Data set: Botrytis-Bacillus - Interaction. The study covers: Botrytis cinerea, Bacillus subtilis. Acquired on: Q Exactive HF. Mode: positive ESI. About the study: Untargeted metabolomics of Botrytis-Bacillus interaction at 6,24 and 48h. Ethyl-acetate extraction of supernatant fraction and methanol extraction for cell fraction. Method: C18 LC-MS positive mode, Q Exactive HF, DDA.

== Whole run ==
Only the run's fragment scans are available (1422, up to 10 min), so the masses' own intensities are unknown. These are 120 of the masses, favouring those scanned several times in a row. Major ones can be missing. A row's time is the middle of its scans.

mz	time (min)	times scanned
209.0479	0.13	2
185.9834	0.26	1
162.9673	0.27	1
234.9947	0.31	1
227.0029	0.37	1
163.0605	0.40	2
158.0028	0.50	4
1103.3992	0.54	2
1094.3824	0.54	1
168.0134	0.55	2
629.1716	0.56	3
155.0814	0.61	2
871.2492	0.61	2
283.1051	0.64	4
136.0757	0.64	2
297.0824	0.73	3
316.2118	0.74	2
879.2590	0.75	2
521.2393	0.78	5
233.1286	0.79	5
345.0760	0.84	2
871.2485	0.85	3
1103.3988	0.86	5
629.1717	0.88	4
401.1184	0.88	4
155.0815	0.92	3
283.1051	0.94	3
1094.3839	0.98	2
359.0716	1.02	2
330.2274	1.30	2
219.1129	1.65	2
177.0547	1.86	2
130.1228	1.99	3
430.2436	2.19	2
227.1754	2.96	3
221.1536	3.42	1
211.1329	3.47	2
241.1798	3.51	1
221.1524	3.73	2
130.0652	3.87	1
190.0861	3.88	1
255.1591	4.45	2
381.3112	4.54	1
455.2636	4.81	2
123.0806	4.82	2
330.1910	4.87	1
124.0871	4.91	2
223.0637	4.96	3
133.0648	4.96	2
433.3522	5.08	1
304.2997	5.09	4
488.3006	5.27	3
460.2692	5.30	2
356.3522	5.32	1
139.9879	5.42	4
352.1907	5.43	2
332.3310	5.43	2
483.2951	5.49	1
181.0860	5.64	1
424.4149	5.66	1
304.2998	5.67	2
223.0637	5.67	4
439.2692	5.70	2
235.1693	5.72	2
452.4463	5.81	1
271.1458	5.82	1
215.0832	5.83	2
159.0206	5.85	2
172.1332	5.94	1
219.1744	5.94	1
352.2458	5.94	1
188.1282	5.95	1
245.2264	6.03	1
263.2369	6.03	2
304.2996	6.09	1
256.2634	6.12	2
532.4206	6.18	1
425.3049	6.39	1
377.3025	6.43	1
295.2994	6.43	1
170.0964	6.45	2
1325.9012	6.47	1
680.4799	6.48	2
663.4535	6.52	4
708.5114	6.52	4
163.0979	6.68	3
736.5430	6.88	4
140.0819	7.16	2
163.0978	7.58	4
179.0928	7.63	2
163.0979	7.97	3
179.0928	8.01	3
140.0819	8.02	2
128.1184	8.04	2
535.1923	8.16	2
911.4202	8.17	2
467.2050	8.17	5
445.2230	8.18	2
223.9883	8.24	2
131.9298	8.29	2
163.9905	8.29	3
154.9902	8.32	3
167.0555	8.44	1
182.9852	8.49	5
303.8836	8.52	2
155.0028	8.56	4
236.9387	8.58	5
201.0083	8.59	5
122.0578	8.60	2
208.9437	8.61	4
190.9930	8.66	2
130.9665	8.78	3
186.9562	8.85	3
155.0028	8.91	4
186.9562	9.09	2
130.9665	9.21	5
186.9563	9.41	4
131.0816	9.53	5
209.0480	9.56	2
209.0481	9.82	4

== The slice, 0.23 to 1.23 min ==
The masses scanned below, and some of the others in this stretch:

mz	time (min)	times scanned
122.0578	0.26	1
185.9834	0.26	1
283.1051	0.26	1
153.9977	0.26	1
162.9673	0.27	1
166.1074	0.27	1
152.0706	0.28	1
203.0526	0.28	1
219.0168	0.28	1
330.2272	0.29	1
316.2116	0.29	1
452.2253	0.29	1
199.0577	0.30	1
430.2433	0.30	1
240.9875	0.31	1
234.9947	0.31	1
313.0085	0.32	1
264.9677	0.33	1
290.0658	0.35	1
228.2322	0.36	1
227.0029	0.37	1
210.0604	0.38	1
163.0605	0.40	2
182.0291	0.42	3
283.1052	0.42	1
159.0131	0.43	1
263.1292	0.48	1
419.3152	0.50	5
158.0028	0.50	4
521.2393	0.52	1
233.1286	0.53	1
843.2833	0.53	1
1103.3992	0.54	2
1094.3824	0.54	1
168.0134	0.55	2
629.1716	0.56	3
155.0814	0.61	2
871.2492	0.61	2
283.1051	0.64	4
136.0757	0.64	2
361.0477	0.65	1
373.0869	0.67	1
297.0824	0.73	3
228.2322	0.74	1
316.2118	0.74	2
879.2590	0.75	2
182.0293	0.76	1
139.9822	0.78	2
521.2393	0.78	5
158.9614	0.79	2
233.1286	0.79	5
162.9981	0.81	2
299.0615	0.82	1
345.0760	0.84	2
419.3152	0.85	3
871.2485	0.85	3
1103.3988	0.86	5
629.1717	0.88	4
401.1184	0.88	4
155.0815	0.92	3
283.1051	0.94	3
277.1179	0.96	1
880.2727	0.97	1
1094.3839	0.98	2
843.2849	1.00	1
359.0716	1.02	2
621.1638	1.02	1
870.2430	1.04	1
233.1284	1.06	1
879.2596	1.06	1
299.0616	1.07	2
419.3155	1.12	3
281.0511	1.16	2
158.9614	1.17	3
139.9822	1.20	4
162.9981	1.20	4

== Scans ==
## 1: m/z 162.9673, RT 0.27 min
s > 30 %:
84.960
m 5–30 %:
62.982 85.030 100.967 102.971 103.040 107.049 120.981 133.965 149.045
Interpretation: Reads as inorganic or metal-containing ion. Confidence 0.80.

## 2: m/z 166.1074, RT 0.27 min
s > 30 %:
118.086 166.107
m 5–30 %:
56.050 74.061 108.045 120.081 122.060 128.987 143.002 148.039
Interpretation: Tentative composition C6H16NO4+. The call may need more than this one scan. Confidence 0.84.
Chance of each structure for C6H15NO4 [M+H]+:
0.44 2-hydroxy-N,N-bis(2-hydroxyethyl)ethanamine oxide, [O-][N+](CCO)(CCO)CCO
0.56 not listed
Assigned peaks:
56.050 C3H6N+
74.061 C3H8NO+
118.086 C5H12NO2+
166.107 C6H16NO4+ (precursor)

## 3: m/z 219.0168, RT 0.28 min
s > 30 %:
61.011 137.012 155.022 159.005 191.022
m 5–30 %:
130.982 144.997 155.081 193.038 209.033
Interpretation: Reads as calcium adduct ion (CaC5H8N4O2Na+). Confidence 0.56.

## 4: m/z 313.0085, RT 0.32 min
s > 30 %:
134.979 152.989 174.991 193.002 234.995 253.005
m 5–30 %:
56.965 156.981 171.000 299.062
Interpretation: No formula scored well. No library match.

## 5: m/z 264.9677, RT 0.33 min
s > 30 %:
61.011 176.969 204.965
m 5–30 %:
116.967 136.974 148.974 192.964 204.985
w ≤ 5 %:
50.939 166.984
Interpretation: Reads as inorganic or metal-containing ion. Confidence 0.80.

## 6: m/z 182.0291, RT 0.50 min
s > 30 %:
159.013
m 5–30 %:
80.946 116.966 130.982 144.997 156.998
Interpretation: Reads as inorganic or metal-containing ion. This scan alone may not settle the call. Confidence 0.78.

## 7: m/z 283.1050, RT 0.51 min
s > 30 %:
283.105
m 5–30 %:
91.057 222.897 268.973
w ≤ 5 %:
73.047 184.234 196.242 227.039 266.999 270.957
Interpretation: Ion formula C14H16N2NaO3+; adduct and structure open. Another ion of the same compound would help confirm this.

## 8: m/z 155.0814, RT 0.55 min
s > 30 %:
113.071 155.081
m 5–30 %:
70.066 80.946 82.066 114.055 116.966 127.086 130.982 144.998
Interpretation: Ion C7H11N2O2+, likely [M+H]+ of C7H10N2O2; structure open. Confidence 0.84.
Assigned peaks:
70.066 C4H8N+
82.066 C5H8N+
113.071 C5H9N2O+
114.055 C5H8NO2+
127.086 C6H11N2O+
155.081 C7H11N2O2+ (precursor)

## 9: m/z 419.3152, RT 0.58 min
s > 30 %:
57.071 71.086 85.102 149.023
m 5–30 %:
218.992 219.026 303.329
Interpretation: Ion C26H43O4+, likely [M+H]+ of C26H42O4; structure open. Confidence 0.97. Class: Benzene and substituted derivatives.
Assigned peaks:
57.071 C4H9+
71.086 C5H11+
85.102 C6H13+
149.023 C8H5O3+

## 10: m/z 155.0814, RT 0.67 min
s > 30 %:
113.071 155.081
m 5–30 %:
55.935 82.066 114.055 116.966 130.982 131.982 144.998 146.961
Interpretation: Tentative composition C7H11N2O2+. This scan alone may not settle the call. Confidence 0.87.
Chance of each structure for C7H10N2O2 [M+H]+:
0.41 Cyclo-prolylglycine, O=C1NCC(=O)N2CCCC12
0.03 5,8-diazaspiro[3.5]nonane-6,9-dione, O=C1CNC(=O)C2(CCC2)N1
0.03 1-cyclopropylpiperazine-2,5-dione, O=C1CN(C2CC2)C(=O)CN1
0.03 6,7,8,8a-tetrahydro-4H-pyrrolo[1,2-a]pyrazine-1,3-dione, O=C1CN2CCCC2C(=O)N1
0.50 not listed
Assigned peaks:
82.066 C5H8N+
113.071 C5H9N2O+
114.055 C5H8NO2+
155.081 C7H11N2O2+ (precursor)

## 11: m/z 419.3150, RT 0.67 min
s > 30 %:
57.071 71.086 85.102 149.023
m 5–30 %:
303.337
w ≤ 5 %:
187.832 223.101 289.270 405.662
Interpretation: Ion C26H43O4+, likely [M+H]+ of C26H42O4; structure open. Confidence 0.97. Class: Benzene and substituted derivatives.
Assigned peaks:
57.071 C4H9+
71.086 C5H11+
85.102 C6H13+
149.023 C8H5O3+

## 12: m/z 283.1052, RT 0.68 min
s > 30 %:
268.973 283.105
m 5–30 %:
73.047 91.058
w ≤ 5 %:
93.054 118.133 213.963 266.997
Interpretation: Ion formula C14H16N2NaO3+; adduct and structure open. Another ion of the same compound would help confirm this.

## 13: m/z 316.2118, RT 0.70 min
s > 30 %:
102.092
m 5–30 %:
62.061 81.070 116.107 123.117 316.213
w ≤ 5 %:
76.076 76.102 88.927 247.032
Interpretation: Tentatively COC(=O)CCC(=O)OCCN1C(C)(C)CC(O)CC1(C)C or a related isomer (C16H29NO5, [M+H]+). Confidence 0.52.
Chance of each structure for C16H29NO5 [M+H]+:
0.32 COC(=O)CCC(=O)OCCN1C(C)(C)CC(O)CC1(C)C
0.06 C=C(CC(=O)OC)OOCCN1C(C)(C)CC(O)CC1(C)C
0.05 COC(=O)CCC(=O)OCCN1C(C)(C)CCC(O)C1(C)C
0.03 COC(=O)CCC(=O)OC1CC(C)(C)N(CCO)C(C)(C)C1 (in silico)
0.54 not listed
Assigned peaks:
62.061 C2H8NO+
76.076 C3H10NO+
81.070 C6H9+
102.092 C5H12NO+
116.107 C6H14NO+
123.117 C9H15+
316.213 C16H30NO5+ (precursor)

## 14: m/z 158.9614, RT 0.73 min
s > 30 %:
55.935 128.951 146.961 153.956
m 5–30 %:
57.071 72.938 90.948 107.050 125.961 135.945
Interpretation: Reads as salt cluster ion. Confidence 0.80.

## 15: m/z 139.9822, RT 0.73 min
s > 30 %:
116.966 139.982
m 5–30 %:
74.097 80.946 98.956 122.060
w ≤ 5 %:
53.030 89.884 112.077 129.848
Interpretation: Reads as inorganic or metal-containing ion. Confidence 0.80.

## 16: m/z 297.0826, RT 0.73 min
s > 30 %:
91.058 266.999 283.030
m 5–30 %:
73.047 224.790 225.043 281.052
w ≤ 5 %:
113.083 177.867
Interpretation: Reads as iron adduct ion (FeC10H25O4S+). Confidence 0.68.

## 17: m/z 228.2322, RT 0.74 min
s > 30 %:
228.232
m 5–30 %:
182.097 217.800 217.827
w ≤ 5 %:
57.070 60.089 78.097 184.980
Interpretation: Tentative composition C14H30NO+. This scan alone may not settle the call.

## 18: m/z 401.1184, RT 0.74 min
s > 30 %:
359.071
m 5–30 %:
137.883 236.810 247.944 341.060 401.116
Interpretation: Precursor loses C3H6 to 359.071. Candidate ion formulas, none certain: C22H23Cl2N2O+ 0.24. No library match.

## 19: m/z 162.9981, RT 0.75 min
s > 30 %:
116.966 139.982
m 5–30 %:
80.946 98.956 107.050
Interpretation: Reads as inorganic or metal-containing ion. Confidence 0.80.

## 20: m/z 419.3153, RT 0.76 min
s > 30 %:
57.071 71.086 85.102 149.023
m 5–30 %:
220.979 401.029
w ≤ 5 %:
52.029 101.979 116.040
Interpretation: Ion C26H43O4+, likely [M+H]+ of C26H42O4; structure open. Confidence 0.97. Class: Benzene and substituted derivatives.
Assigned peaks:
57.071 C4H9+
71.086 C5H11+
85.102 C6H13+
149.023 C8H5O3+

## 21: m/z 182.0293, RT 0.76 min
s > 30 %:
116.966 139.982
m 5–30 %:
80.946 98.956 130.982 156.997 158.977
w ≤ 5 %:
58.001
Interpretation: Reads as inorganic or metal-containing ion. Confidence 0.80.

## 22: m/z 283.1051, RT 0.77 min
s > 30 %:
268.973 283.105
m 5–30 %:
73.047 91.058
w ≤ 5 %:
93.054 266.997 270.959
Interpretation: Ion formula C14H16N2NaO3+; adduct and structure open. Another ion of the same compound would help confirm this.

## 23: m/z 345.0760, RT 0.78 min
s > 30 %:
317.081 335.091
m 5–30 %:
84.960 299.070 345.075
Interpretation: Tentative composition C21H13O5+. Much of the strong signal is not assigned to this ion.

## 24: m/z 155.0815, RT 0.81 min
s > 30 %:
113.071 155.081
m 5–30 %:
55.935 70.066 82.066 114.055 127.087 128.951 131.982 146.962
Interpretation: Ion C7H11N2O2+, likely [M+H]+ of C7H10N2O2; structure open. Confidence 0.85.
Assigned peaks:
70.066 C4H8N+
82.066 C5H8N+
113.071 C5H9N2O+
114.055 C5H8NO2+
127.087 C6H11N2O+
155.081 C7H11N2O2+ (precursor)

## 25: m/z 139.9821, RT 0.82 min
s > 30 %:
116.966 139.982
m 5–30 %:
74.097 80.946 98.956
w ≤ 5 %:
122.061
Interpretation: Reads as inorganic or metal-containing ion. Confidence 0.80.

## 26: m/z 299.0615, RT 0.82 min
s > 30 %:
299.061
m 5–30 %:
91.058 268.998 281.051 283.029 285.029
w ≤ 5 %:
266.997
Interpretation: Reads as metal adduct ion. Confidence 0.52.

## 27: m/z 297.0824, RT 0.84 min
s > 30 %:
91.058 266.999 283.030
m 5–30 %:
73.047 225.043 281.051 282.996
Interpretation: Reads as iron adduct ion (FeC10H25O4S+). Confidence 0.68.

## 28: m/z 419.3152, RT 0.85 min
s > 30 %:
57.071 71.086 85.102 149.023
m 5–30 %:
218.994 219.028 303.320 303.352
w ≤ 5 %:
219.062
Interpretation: Ion C26H43O4+, likely [M+H]+ of C26H42O4; structure open. Confidence 0.97. Class: Benzene and substituted derivatives.
Assigned peaks:
57.071 C4H9+
71.086 C5H11+
85.102 C6H13+
149.023 C8H5O3+

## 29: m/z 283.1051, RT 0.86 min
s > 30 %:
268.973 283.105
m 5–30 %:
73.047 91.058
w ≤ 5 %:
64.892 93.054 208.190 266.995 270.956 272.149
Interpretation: Ion formula C14H16N2NaO3+; adduct and structure open. Another ion of the same compound would help confirm this.

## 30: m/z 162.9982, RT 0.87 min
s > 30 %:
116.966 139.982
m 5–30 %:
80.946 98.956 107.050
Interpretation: Reads as inorganic or metal-containing ion. Confidence 0.80.

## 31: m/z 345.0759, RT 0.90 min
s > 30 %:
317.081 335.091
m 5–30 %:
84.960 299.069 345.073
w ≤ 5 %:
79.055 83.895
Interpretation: Tentative composition C21H13O5+. Much of the strong signal is not assigned to this ion.

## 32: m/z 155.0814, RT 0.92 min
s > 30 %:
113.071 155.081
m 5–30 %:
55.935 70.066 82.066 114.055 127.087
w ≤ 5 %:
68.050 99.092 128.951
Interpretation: Ion C7H11N2O2+, likely [M+H]+ of C7H10N2O2; structure open. Confidence 0.85.
Assigned peaks:
68.050 C4H6N+
70.066 C4H8N+
82.066 C5H8N+
113.071 C5H9N2O+
114.055 C5H8NO2+
127.087 C6H11N2O+
155.081 C7H11N2O2+ (precursor)

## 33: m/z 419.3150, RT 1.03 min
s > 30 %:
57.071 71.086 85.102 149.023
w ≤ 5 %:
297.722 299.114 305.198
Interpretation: Ion C26H43O4+, likely [M+H]+ of C26H42O4; structure open. Confidence 0.98. Class: Benzene and substituted derivatives.
Assigned peaks:
57.071 C4H9+
71.086 C5H11+
85.102 C6H13+
149.023 C8H5O3+

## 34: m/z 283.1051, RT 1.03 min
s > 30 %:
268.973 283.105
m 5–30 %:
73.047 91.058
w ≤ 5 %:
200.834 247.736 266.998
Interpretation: Ion formula C14H16N2NaO3+; adduct and structure open. Another ion of the same compound would help confirm this.

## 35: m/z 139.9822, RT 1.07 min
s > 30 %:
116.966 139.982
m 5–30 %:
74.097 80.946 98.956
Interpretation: Reads as inorganic or metal-containing ion. Confidence 0.65.

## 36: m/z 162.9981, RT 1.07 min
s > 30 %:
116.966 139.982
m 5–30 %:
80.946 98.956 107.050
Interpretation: Reads as inorganic or metal-containing ion. Confidence 0.80.

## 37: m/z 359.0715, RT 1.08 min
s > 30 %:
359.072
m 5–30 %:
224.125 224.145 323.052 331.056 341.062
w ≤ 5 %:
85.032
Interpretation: Precursor loses H2O to 341.062, 2 H2O to 323.052. No formula scored well. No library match.

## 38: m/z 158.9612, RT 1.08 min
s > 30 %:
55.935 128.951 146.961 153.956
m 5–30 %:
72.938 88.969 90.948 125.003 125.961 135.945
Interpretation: Reads as inorganic or metal-containing ion. Confidence 0.80.

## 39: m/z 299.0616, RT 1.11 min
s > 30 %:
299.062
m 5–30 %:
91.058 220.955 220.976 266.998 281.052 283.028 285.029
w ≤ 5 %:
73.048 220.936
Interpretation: Reads as metal adduct ion. Confidence 0.52.

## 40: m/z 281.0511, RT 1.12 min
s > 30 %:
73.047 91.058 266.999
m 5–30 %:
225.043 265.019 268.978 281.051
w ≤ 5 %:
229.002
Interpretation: Reads as siloxane background ion. Confidence 0.95.

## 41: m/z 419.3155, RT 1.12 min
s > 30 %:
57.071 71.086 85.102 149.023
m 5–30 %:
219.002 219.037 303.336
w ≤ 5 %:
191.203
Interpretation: Ion C26H43O4+, likely [M+H]+ of C26H42O4; structure open. Confidence 0.97. Class: Benzene and substituted derivatives.
Assigned peaks:
57.071 C4H9+
71.086 C5H11+
85.102 C6H13+
149.023 C8H5O3+

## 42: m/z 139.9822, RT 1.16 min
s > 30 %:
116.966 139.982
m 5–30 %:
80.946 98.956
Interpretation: Reads as inorganic or metal-containing ion. Confidence 0.80.

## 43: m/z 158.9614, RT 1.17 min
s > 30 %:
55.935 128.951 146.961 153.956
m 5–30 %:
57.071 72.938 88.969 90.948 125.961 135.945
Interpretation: Reads as salt cluster ion. Confidence 0.80.

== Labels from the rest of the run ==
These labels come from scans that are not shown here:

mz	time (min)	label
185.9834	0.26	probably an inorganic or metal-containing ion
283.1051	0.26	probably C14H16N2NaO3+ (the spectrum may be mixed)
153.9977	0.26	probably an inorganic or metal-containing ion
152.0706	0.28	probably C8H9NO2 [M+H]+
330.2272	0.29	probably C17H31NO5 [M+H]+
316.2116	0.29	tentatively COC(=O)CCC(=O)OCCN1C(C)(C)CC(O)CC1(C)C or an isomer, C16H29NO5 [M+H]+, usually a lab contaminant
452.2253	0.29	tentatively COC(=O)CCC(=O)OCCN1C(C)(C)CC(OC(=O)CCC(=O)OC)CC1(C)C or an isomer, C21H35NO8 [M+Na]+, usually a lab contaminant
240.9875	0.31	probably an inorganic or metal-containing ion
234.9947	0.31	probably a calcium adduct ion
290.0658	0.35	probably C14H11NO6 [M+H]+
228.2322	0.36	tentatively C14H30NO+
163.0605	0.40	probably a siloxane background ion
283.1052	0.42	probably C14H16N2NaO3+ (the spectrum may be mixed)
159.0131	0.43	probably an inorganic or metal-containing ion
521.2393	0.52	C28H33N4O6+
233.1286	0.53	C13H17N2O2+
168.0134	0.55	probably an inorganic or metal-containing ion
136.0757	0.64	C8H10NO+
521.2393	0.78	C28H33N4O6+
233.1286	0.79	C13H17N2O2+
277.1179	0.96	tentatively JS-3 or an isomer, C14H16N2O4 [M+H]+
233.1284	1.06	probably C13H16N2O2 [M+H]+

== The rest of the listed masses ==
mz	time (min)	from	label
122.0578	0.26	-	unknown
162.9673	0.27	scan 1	probably an inorganic or metal-containing ion
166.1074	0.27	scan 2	tentatively C6H16NO4+
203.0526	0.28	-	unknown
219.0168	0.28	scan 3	probably a calcium adduct ion
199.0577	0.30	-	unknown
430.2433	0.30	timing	probably [M+H]+ of the molecule that gives 452.2253 (C21H35NO8), usually a lab contaminant
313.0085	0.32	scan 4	unknown
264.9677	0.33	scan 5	probably an inorganic or metal-containing ion
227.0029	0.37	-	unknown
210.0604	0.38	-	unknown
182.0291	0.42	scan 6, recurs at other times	probably an inorganic or metal-containing ion (perhaps background, or a peak's tail)
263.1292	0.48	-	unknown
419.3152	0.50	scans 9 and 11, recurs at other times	probably C26H42O4 [M+H]+ (perhaps background, or a peak's tail)
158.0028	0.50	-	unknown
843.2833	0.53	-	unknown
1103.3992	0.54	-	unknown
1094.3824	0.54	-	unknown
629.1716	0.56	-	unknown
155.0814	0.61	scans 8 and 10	probably C7H10N2O2 [M+H]+
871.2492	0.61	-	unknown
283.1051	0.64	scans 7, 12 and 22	probably C14H16N2NaO3+
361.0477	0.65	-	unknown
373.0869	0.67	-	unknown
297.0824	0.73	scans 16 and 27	probably an iron adduct ion
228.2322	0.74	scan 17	tentatively C14H30NO+
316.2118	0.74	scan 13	tentatively COC(=O)CCC(=O)OCCN1C(C)(C)CC(O)CC1(C)C or an isomer, C16H29NO5 [M+H]+, usually a lab contaminant
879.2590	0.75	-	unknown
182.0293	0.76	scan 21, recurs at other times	probably an inorganic or metal-containing ion (perhaps background, or a peak's tail)
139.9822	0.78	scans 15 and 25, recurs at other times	probably an inorganic or metal-containing ion (perhaps background, or a peak's tail)
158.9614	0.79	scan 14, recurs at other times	probably a salt cluster ion (perhaps background, or a peak's tail)
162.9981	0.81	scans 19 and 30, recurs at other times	probably an inorganic or metal-containing ion (perhaps background, or a peak's tail)
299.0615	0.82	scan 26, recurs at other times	probably a metal adduct ion (perhaps background, or a peak's tail)
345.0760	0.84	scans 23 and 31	tentatively C21H13O5+ (the spectrum may be mixed)
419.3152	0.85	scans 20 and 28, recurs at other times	probably C26H42O4 [M+H]+ (perhaps background, or a peak's tail)
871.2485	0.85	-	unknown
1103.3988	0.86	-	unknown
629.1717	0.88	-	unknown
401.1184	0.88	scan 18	unknown
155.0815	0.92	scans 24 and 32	probably C7H10N2O2 [M+H]+
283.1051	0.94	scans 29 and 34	probably C14H16N2NaO3+
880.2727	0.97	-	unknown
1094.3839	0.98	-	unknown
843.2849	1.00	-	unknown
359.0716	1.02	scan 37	unknown
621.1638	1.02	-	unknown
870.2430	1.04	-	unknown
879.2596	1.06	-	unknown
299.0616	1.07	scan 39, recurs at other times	probably a metal adduct ion (perhaps background, or a peak's tail)
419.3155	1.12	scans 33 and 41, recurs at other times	probably C26H42O4 [M+H]+ (perhaps background, or a peak's tail)
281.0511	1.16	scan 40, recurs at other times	probably a siloxane background ion (perhaps background, or a peak's tail)
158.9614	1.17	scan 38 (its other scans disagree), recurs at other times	probably an inorganic or metal-containing ion (perhaps background, or a peak's tail)
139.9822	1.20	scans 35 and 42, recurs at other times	probably an inorganic or metal-containing ion (perhaps background, or a peak's tail)
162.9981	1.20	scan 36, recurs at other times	probably an inorganic or metal-containing ion (perhaps background, or a peak's tail)

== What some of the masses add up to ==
- At 0.29 min, 2 masses probably come from one molecule, tentatively COC(=O)CCC(=O)OCCN1C(C)(C)CC(OC(=O)CCC(=O)OC)CC1(C)C or an isomer (C21H35NO8), usually a lab contaminant: 452.2253 [M+Na]+ and 430.2433 [M+H]+.